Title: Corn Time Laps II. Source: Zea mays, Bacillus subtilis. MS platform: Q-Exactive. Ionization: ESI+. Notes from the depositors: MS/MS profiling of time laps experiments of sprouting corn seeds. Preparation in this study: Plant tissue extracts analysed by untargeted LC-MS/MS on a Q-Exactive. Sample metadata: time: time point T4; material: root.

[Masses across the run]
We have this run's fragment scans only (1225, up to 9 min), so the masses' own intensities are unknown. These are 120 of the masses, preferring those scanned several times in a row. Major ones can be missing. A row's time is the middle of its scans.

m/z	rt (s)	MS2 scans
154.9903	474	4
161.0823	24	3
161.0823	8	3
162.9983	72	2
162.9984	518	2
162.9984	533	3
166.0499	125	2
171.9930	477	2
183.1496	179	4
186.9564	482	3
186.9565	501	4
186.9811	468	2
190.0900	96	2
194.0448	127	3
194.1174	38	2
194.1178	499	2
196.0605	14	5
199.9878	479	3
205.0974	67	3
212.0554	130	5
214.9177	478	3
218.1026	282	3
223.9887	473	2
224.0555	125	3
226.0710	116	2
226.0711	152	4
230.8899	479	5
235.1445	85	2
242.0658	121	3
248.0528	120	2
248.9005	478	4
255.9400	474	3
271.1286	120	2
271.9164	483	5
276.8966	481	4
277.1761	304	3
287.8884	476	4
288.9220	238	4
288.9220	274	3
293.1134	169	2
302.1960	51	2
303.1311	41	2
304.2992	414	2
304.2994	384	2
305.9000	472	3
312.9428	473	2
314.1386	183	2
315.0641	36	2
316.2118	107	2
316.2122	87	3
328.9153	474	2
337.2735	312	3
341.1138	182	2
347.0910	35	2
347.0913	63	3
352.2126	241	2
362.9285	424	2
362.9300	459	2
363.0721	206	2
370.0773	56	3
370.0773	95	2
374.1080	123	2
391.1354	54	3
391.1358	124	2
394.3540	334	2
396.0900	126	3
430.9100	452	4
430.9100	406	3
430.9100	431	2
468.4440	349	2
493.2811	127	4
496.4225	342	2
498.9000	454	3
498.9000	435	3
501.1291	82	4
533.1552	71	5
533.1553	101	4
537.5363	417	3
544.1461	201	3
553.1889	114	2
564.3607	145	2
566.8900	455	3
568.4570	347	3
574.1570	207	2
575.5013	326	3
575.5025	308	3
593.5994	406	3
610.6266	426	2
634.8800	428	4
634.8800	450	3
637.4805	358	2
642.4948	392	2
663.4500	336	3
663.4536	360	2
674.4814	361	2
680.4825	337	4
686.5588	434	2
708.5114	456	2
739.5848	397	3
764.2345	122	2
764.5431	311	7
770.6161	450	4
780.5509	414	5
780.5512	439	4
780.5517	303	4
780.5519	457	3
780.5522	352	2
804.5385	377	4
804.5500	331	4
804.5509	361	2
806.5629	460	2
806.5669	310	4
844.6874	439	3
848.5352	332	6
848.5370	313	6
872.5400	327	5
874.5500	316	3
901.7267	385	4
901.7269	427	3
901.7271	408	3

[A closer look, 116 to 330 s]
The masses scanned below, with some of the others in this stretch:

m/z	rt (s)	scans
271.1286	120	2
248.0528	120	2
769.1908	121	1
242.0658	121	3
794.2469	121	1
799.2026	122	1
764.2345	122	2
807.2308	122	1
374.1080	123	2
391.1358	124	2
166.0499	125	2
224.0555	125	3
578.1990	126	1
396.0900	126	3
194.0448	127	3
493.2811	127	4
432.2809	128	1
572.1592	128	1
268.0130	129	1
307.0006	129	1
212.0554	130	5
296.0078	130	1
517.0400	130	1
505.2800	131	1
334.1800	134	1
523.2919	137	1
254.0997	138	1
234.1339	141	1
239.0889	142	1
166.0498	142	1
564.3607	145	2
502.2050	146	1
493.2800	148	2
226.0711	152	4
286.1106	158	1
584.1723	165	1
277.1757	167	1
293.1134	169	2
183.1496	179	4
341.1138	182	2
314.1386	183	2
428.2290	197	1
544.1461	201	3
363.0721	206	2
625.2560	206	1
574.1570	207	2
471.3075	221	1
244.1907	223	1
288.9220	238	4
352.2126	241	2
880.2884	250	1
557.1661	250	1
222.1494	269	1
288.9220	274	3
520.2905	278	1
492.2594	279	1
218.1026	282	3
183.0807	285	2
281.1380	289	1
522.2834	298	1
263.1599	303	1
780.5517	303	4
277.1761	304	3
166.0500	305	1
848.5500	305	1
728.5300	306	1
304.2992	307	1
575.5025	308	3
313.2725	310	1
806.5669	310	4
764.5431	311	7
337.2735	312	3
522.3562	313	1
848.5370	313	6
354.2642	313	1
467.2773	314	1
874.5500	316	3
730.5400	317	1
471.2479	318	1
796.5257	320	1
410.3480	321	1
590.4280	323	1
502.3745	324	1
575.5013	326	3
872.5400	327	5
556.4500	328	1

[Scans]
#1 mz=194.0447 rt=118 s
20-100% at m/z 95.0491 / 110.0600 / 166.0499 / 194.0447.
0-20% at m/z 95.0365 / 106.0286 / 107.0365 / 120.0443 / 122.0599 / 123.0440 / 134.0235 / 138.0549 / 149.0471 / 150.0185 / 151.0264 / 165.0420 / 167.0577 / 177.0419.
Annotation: Ion formula C9H8NO4+; adduct and structure open. May be an in-source fragment. (p = 1.00).
Assigned peaks:
194.0447: C9H8NO4+ (precursor)
166.0499: C8H8NO3+
151.0264: C7H5NO3+•
149.0471: C8H7NO2+•
138.0549: C7H8NO2+
123.0440: C7H7O2+
122.0599: C7H8NO+
110.0600: C6H8NO+
95.0491: C6H7O+

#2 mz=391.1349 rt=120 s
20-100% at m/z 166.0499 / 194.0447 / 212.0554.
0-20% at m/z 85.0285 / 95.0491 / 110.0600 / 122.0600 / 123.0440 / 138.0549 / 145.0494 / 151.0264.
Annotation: Likely DIMBOA + O-Hex, COc1ccc2c(c1)OC(OC1OC(CO)C(O)C(O)C1O)C(=O)N2O or a close isomer (C15H19NO10, [M+NH4]+). (p = 0.90). Likely class: Organooxygen compounds.
Assigned peaks:
212.0554: C9H10NO5+
194.0447: C9H8NO4+
166.0499: C8H8NO3+
138.0549: C7H8NO2+
123.0440: C7H7O2+
110.0600: C6H8NO+

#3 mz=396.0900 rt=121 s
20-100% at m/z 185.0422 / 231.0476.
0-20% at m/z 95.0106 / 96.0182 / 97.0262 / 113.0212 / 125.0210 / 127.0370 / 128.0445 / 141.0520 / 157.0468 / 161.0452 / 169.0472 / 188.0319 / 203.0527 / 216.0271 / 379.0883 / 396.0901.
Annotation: Comes out with scan 2, and the two masses fit one molecule, C15H19NO10, as [M+NH4]+ there and [M+Na]+ here. Likely DIMBOA + O-Hex, COc1ccc2c(c1)OC(OC1OC(CO)C(O)C(O)C1O)C(=O)N2O or a close isomer (C15H19NO10, [M+Na]+). (p = 0.86).
Assigned peaks:
396.0901: C15H19NNaO10+ (precursor)
231.0476: C7H12NaO7+
203.0527: C6H12NaO6+
185.0422: C6H10NaO5+
169.0472: C6H10NaO4+

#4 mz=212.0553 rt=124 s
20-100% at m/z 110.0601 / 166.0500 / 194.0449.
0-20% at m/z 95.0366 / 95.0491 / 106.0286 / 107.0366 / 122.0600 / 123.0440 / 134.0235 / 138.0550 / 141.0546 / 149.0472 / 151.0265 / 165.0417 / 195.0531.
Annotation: Ion formula C9H10NO5+; adduct and structure open. (p = 1.00). Likely class: Benzoxazines.
Assigned peaks:
194.0449: C9H8NO4+
166.0500: C8H8NO3+
138.0550: C7H8NO2+
123.0440: C7H7O2+
122.0600: C7H8NO+
110.0601: C6H8NO+
95.0491: C6H7O+

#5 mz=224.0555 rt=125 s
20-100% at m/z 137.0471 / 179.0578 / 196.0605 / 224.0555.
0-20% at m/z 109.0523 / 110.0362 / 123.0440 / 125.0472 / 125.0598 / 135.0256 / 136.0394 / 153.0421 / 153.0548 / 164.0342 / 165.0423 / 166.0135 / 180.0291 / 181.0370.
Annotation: Ion formula C10H10NO5+; adduct and structure open. (p = 1.00).
Assigned peaks:
224.0555: C10H10NO5+ (precursor)
196.0605: C9H10NO4+
181.0370: C8H7NO4+•
180.0291: C8H6NO4+
179.0578: C9H9NO3+•
166.0135: C7H4NO4+
164.0342: C8H6NO3+
153.0548: C8H9O3+
153.0421: C7H7NO3+•
137.0471: C7H7NO2+•
136.0394: C7H6NO2+
125.0598: C7H9O2+
123.0440: C7H7O2+
110.0362: C6H6O2+•

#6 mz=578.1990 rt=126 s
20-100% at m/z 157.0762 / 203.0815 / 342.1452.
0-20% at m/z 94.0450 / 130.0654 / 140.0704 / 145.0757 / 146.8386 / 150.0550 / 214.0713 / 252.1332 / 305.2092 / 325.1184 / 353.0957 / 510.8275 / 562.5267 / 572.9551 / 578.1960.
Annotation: By mass alone: 157.0762 C10H9N2+. Tentative formulas, best first: C26H32N3O12+ 0.15; C18H38N5O12P2+ 0.09.

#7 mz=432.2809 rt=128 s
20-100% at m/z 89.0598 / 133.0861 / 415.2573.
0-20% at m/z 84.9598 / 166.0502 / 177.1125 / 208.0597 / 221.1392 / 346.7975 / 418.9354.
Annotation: Likely Nonaethylene glycol, OCCOCCOCCOCCOCCOCCOCCOCCOCCO (C18H38O10, [M+NH4]+). (p = 0.87). Likely class: Organooxygen compounds.
Assigned peaks:
177.1125: C8H17O4+ from *CCOCCOCCOCCO
166.0502: C8H8NO3+
133.0861: C6H13O3+ from *CCOCCOCCO
89.0598: C4H9O2+ from *CCOCCO
Chance of each structure for C18H38O10 [M+NH4]+:
Nonaethylene glycol, OCCOCCOCCOCCOCCOCCOCCOCCOCCO 0.87
other 0.13

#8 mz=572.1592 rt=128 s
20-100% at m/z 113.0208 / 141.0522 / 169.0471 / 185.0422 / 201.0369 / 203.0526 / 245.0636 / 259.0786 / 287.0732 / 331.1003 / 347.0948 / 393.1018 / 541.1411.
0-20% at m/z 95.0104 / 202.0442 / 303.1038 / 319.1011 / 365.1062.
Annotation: Best ion formula, uncertain: C22H31NNaO15+. (p = 0.64).
Assigned peaks:
541.1411: C21H28NNaO14+•
347.0948: C12H20NaO10+
331.1003: C12H20NaO9+
303.1038: C11H20NaO8+
287.0732: C10H16NaO8+
259.0786: C9H16NaO7+
245.0636: C8H14NaO7+
203.0526: C6H12NaO6+
201.0369: C6H10NaO6+
185.0422: C6H10NaO5+
169.0471: C6H10NaO4+
141.0522: C5H10NaO3+
113.0208: C3H6NaO3+
95.0104: C3H4NaO2+

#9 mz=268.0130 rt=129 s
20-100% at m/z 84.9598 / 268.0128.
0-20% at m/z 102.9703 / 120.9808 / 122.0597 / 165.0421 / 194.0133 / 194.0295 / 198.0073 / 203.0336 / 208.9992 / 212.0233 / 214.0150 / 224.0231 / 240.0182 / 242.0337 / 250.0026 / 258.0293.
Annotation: Precursor loses CO to 240.0182. Tentative formulas, best first: C9H12KNO4P+ 0.09.

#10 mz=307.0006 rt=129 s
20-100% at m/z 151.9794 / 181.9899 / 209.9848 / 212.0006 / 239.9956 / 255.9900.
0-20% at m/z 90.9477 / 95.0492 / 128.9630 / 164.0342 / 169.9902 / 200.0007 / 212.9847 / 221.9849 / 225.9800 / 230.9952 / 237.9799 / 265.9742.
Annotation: Likely iron adduct ion: FeC11H11N2O5+. (p = 0.84)

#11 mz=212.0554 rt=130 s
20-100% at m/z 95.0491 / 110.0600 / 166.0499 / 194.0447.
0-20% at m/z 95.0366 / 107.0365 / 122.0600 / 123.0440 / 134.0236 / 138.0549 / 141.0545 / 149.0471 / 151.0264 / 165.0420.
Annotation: Ion formula C9H10NO5+; adduct and structure open. (p = 1.00). Likely class: Benzoxazines.
Assigned peaks:
194.0447: C9H8NO4+
166.0499: C8H8NO3+
138.0549: C7H8NO2+
123.0440: C7H7O2+
122.0600: C7H8NO+
110.0600: C6H8NO+
95.0491: C6H7O+

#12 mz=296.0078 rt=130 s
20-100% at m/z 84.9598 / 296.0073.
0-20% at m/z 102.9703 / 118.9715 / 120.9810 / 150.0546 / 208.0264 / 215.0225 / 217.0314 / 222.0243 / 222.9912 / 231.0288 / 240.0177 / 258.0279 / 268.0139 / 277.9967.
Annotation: Likely inorganic or metal-containing ion. This scan alone may not settle the call. (p = 0.67)

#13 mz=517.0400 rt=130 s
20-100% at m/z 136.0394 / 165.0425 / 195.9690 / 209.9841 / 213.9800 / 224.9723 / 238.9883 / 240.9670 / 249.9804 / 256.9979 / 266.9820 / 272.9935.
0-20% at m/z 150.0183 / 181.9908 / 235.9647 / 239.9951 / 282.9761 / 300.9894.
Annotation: Unassigned.

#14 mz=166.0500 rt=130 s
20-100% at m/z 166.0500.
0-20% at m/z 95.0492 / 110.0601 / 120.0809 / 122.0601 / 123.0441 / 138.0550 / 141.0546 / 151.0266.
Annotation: Level 3: C8H7NO3 | [M+H]+ | Coixol or isomer | c1cc2[nH]c(=O)oc2cc1OC. Compound class: Organoheterocyclic compounds / Benzoxazoles.
Assigned peaks:
166.0500: C8H8NO3+ (precursor)
151.0266: C7H5NO3+•
138.0550: C7H8NO2+
123.0441: C7H7O2+
122.0601: C7H8NO+
110.0601: C6H8NO+
95.0492: C6H7O+

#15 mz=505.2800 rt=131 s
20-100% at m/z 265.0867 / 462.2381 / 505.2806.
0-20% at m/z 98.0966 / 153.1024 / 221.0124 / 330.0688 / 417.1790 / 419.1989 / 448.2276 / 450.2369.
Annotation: Best ion formula, uncertain: C29H37N4O4+. (p = 0.59).
Assigned peaks:
505.2806: C29H37N4O4+ (precursor)
462.2381: C27H32N3O4+
450.2369: C26H32N3O4+
417.1790: C25H25N2O4+
265.0867: C17H13O3+
153.1024: C8H13N2O+
98.0966: C6H12N+

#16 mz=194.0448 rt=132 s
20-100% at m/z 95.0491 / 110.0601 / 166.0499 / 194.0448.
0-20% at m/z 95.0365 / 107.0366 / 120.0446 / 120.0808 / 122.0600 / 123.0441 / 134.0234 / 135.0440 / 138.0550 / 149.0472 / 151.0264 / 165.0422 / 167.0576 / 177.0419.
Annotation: Ion formula C9H8NO4+; adduct and structure open. (p = 1.00).
Assigned peaks:
194.0448: C9H8NO4+ (precursor)
166.0499: C8H8NO3+
149.0472: C8H7NO2+•
138.0550: C7H8NO2+
135.0440: C8H7O2+
123.0441: C7H7O2+
122.0600: C7H8NO+
110.0601: C6H8NO+
95.0491: C6H7O+

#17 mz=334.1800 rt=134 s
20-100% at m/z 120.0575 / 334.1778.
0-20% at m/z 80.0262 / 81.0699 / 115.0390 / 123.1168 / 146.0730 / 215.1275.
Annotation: Likely formula C16H28ClNO4 ([M+H]+, ion C16H29ClNO4+). (p = 0.77).
Assigned peaks:
334.1778: C16H29ClNO4+ (precursor)
123.1168: C9H15+
120.0575: C5H11ClN+
Chance of each structure for C16H28ClNO4 [M+H]+:
CC1(C)CC(OC(=O)CCCC(=O)O)CC(C)(C)N1CCCl (in silico) 0.14
other 0.86

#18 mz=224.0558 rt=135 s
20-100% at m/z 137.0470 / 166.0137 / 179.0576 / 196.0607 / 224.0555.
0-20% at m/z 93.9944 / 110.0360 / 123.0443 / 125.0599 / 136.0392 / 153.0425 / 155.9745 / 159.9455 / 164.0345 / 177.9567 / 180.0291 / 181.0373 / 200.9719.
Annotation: Best ion formula, uncertain: C10H10NO5+. (p = 0.82).
Assigned peaks:
224.0555: C10H10NO5+ (precursor)
196.0607: C9H10NO4+
181.0373: C8H7NO4+•
180.0291: C8H6NO4+
179.0576: C9H9NO3+•
166.0137: C7H4NO4+
164.0345: C8H6NO3+
153.0425: C7H7NO3+•
137.0470: C7H7NO2+•
136.0392: C7H6NO2+
125.0599: C7H9O2+
123.0443: C7H7O2+
110.0360: C6H6O2+•
Chance of each structure for C10H11NO6 [M+H-H2O]+:
COc1cc(CC(=O)O)c([N+](=O)[O-])cc1OC 0.09
2,4-Dihydroxy-7,8-dimethoxy-2H-1,4-benzoxazin-3(4H)-one, COc1ccc2c(c1OC)OC(O)C(=O)N2O 0.09
other 0.82

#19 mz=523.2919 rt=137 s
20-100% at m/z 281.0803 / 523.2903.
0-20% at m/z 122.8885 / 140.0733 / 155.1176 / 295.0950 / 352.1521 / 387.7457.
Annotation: Likely formula C29H38N4O5 ([M+H]+, ion C29H39N4O5+). This scan alone may not settle the call. (p = 0.89).
Assigned peaks:
523.2903: C29H39N4O5+ (precursor)
352.1521: C19H20N4O3+•
281.0803: C17H13O4+
155.1176: C8H15N2O+
Chance of each structure for C29H38N4O5 [M+H]+:
Ephedradine B, COc1cc(C2Oc3ccc4cc3C2C(=O)N2CCCCNCCCNC4CC(O)=NCCC2)ccc1O 0.09
COc1cc2cc3c1OC(c1ccc(O)cc1)C3C(=O)N1CCCCNCCCNC2CC(=O)NCCC1 0.05
COc1ccc(C2Oc3c(O)cc4cc3C2C(=O)N2CCCCNCCCNC4CC(=O)NCCC2)cc1 (in silico) 0.04
other 0.82

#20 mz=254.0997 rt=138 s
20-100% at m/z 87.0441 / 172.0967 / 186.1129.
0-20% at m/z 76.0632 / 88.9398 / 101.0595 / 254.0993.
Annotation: [M+Na]+ of C10H17NO5; best candidate, uncertain: 2-[acetyl(2-acetyloxyethyl)amino]ethyl acetate, CC(=O)OCCN(CCOC(C)=O)C(C)=O. (p = 0.64). Likely class: Carboxylic acids and derivatives.
Assigned peaks:
254.0993: C10H17NNaO5+ (precursor)
186.1129: C9H16NO3+
172.0967: C8H14NO3+
101.0595: C5H9O2+
87.0441: C4H7O2+
Chance of each structure for C10H17NO5 [M+Na]+:
2-[acetyl(2-acetyloxyethyl)amino]ethyl acetate, CC(=O)OCCN(CCOC(C)=O)C(C)=O 0.64
other 0.36

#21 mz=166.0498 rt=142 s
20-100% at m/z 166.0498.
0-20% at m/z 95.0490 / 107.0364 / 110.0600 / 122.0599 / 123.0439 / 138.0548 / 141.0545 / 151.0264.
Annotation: Tentative: Coixol (C8H7NO3, [M+H]+), COc1ccc2[nH]c(=O)oc2c1, or a close isomer. Class: Organoheterocyclic compounds > Benzoxazoles.
Assigned peaks:
166.0498: C8H8NO3+ (precursor)
151.0264: C7H5NO3+•
138.0548: C7H8NO2+
123.0439: C7H7O2+
122.0599: C7H8NO+
110.0600: C6H8NO+
95.0490: C6H7O+

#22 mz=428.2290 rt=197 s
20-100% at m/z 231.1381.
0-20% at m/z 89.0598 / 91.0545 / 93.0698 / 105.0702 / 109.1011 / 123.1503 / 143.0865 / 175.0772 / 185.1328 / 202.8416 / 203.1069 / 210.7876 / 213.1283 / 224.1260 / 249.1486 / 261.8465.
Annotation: Likely formula C21H30O8 ([M+NH4]+, ion C21H34NO8+). (p = 0.88). Likely class: Prenol lipids. This scan alone may not settle the call.
Assigned peaks:
249.1486: C15H21O3+
231.1381: C15H19O2+
213.1283: C15H17O+
203.1069: C13H15O2+
185.1328: C14H17+
105.0702: C8H9+
91.0545: C7H7+

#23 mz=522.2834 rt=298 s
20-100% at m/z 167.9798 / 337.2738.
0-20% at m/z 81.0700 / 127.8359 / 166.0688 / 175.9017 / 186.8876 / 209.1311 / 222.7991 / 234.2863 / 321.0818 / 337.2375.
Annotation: Ion formula C24H45NO9P+; adduct and structure open. (p = 0.94). Likely class: Glycerophospholipids. This scan alone may not settle the call.
Assigned peaks:
337.2738: C21H37O3+
337.2375: C20H33O4+
209.1311: C9H22O3P+
81.0700: C6H9+

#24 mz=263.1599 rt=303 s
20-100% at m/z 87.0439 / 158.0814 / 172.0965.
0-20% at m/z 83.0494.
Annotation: Best ion formula, uncertain: C11H23N2O5+. (p = 0.80).
Assigned peaks:
172.0965: C8H14NO3+
158.0814: C7H12NO3+
87.0439: C4H7O2+
83.0494: C5H7O+
Chance of each structure:
NCCOCCOCCNC(=O)CCCC(=O)O as [M+H]+ 0.06
2-(butanoylamino)-5-ethoxy-5-oxopentanoic acid, CCCC(=O)NC(CCC(=O)OCC)C(=O)O as [M+NH4]+ 0.06
other 0.88

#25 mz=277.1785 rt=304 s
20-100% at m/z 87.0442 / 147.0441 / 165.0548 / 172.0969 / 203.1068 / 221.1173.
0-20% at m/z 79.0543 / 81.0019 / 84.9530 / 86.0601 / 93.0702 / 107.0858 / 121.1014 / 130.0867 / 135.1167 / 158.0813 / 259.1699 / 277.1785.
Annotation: Likely 3,5-Di-tert-butyl-4-hydroxycinnamic acid, (E)-, CC(C)(C)c1cc(C=CC(=O)O)cc(C(C)(C)C)c1O (C17H24O3, [M+H]+). (p = 0.71). Likely class: Cinnamic acids and derivatives.
Assigned peaks:
277.1785: C17H25O3+ (precursor)
259.1699: C17H23O2+
221.1173: C13H17O3+ from *c1cc(C=CC(=O)O)cc(C(C)(C)C)c1O
203.1068: C13H15O2+
165.0548: C9H9O3+
147.0441: C9H7O2+ coumaroyl acylium
87.0442: C4H7O2+
Chance of each structure for C17H24O3 [M+H]+:
3,5-Di-tert-butyl-4-hydroxycinnamic acid, (E)-, CC(C)(C)c1cc(C=CC(=O)O)cc(C(C)(C)C)c1O 0.71
other 0.29

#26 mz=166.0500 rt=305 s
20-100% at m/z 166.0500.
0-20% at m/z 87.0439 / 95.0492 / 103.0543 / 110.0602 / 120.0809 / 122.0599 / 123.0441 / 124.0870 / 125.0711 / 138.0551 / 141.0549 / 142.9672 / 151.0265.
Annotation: Likely formula C8H7NO3 ([M+H]+, ion C8H8NO3+).

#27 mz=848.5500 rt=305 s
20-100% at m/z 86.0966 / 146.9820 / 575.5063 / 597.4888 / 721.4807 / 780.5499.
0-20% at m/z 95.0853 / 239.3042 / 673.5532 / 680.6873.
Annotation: By mass alone: 95.0853 C7H11+, 86.0966 C5H12N+.

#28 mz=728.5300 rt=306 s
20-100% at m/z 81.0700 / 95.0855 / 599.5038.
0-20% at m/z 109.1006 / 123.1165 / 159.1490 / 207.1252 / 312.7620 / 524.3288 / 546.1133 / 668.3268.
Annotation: By mass alone: 123.1165 C9H15+, 109.1006 C8H13+, 95.0855 C7H11+, 81.0700 C6H9+.

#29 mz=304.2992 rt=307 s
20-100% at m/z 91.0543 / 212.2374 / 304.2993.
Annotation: [M]+ of C21H38N: Benzododecinium, CCCCCCCCCCCC[N+](C)(C)Cc1ccccc1, or an isomer much like it. (p = 0.97). Likely class: Benzene and substituted derivatives.
Assigned peaks:
304.2993: C21H38N+ (precursor)
212.2374: C14H30N+
91.0543: C7H7+

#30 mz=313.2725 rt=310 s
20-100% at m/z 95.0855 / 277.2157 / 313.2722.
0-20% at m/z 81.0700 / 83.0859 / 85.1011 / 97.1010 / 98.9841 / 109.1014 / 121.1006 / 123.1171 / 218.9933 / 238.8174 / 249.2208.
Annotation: Best ion formula, uncertain: C19H37O3+. (p = 0.63).
Assigned peaks:
313.2722: C19H37O3+ (precursor)
249.2208: C17H29O+
123.1171: C9H15+
121.1006: C9H13+
109.1014: C8H13+
97.1010: C7H13+
95.0855: C7H11+
85.1011: C6H13+
83.0859: C6H11+
81.0700: C6H9+

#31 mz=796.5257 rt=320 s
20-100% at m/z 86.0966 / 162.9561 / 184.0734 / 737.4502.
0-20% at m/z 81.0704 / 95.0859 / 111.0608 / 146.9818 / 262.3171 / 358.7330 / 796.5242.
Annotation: Best ion formula, uncertain: C42H80KNO8P+. This ion alone may not settle the call. (p = 0.54).
Assigned peaks:
796.5242: C42H80KNO8P+ (precursor)
737.4502: C39H71KO8P+
162.9561: C2H5KO4P+
95.0859: C7H11+
86.0966: C5H12N+

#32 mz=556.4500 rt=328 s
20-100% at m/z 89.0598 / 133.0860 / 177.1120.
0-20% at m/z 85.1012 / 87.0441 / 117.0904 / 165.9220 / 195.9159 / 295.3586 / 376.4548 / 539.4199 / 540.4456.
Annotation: By mass alone: 89.0598 C4H9O2+, 87.0441 C4H7O2+, 85.1012 C6H13+.

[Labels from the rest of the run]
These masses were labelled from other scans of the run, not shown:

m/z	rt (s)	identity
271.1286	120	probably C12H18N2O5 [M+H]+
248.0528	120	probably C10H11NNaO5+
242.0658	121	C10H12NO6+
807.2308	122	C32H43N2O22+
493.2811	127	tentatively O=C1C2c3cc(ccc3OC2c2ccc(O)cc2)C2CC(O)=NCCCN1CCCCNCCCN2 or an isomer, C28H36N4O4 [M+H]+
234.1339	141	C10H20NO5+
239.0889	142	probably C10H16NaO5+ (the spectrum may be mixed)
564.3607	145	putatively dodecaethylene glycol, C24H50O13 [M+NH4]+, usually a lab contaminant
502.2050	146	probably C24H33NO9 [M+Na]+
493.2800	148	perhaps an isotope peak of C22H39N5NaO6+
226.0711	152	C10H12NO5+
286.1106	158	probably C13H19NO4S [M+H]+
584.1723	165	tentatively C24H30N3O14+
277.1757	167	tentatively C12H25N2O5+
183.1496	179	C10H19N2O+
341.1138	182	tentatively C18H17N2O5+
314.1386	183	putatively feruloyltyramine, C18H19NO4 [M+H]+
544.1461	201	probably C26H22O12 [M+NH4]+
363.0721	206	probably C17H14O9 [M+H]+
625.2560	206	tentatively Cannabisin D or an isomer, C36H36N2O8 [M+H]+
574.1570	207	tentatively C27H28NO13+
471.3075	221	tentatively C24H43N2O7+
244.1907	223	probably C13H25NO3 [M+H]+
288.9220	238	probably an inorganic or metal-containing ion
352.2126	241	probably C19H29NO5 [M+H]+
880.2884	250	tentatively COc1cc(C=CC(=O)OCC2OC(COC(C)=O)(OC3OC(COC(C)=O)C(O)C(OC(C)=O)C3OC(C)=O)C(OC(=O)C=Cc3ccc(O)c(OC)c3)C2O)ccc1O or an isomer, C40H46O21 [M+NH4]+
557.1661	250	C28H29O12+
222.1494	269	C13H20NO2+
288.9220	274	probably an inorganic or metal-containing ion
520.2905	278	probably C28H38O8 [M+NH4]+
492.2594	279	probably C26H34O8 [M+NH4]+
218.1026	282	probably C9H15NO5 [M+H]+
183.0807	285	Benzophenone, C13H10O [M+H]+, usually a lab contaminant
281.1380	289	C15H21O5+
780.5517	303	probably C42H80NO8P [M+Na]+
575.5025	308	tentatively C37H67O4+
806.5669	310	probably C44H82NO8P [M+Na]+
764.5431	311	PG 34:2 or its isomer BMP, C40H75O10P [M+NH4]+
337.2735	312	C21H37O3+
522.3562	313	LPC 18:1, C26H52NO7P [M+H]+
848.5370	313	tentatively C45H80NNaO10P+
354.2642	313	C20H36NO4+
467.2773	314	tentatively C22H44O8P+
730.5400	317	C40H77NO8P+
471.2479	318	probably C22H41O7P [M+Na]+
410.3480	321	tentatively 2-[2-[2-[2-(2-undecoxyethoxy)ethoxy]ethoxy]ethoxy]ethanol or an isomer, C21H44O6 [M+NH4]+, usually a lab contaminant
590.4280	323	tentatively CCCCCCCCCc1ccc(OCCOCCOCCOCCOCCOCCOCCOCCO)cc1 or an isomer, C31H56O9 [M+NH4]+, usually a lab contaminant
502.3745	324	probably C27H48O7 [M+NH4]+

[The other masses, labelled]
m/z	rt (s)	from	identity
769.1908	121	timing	probably [2M+Na]+ of the molecule that gives 391.1358 (likely DIMBOA + O-Hex or an isomer)
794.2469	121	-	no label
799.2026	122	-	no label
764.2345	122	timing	probably [2M+NH4]+ of the molecule that gives 391.1358 (likely DIMBOA + O-Hex or an isomer)
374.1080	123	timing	probably [M+H]+ of the molecule that gives 391.1358 (likely DIMBOA + O-Hex or an isomer)
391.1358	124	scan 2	likely DIMBOA + O-Hex or an isomer, C15H19NO10 [M+NH4]+
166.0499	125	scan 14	tentatively Coixol or an isomer, C8H7NO3 [M+H]+
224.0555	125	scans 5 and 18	C10H10NO5+
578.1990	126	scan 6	no label
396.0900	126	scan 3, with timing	probably [M+Na]+ of the molecule that gives 391.1358 (likely DIMBOA + O-Hex or an isomer)
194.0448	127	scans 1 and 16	C9H8NO4+
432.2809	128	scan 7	likely Nonaethylene glycol, C18H38O10 [M+NH4]+, usually a lab contaminant
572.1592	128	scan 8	tentatively C22H31NNaO15+
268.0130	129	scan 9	no label
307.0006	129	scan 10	probably an iron adduct ion
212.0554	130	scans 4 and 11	C9H10NO5+
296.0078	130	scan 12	probably an inorganic or metal-containing ion
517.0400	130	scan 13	no label
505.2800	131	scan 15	tentatively C29H37N4O4+
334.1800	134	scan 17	probably C16H28ClNO4 [M+H]+
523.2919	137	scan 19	probably C29H38N4O5 [M+H]+
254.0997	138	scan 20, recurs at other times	tentatively 2-[acetyl(2-acetyloxyethyl)amino]ethyl acetate, C10H17NO5 [M+Na]+, usually a lab contaminant (perhaps background, or a peak's tail)
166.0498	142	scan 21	tentatively Coixol or an isomer, C8H7NO3 [M+H]+
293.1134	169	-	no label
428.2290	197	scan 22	probably C21H30O8 [M+NH4]+
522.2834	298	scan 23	probably C24H45NO9P+
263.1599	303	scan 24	tentatively C11H23N2O5+
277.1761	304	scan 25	likely 3,5-Di-tert-butyl-4-hydroxycinnamic acid, (E)-, C17H24O3 [M+H]+, usually a lab contaminant
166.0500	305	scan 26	probably C8H7NO3 [M+H]+
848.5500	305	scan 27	no label
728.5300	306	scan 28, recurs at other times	no label (perhaps background, or a peak's tail)
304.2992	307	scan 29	Benzododecinium or an isomer, C21H38N [M]+, usually a lab contaminant
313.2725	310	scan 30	tentatively C19H37O3+
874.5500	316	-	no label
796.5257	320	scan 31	tentatively C42H80KNO8P+
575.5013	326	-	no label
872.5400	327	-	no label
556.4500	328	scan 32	no label

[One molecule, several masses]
- At 124 s, 5 masses probably come from one molecule, likely DIMBOA + O-Hex or an isomer (C15H19NO10): 391.1358 [M+NH4]+, 374.1080 [M+H]+, 396.0900 [M+Na]+, 769.1908 [2M+Na]+ and 764.2345 [2M+NH4]+.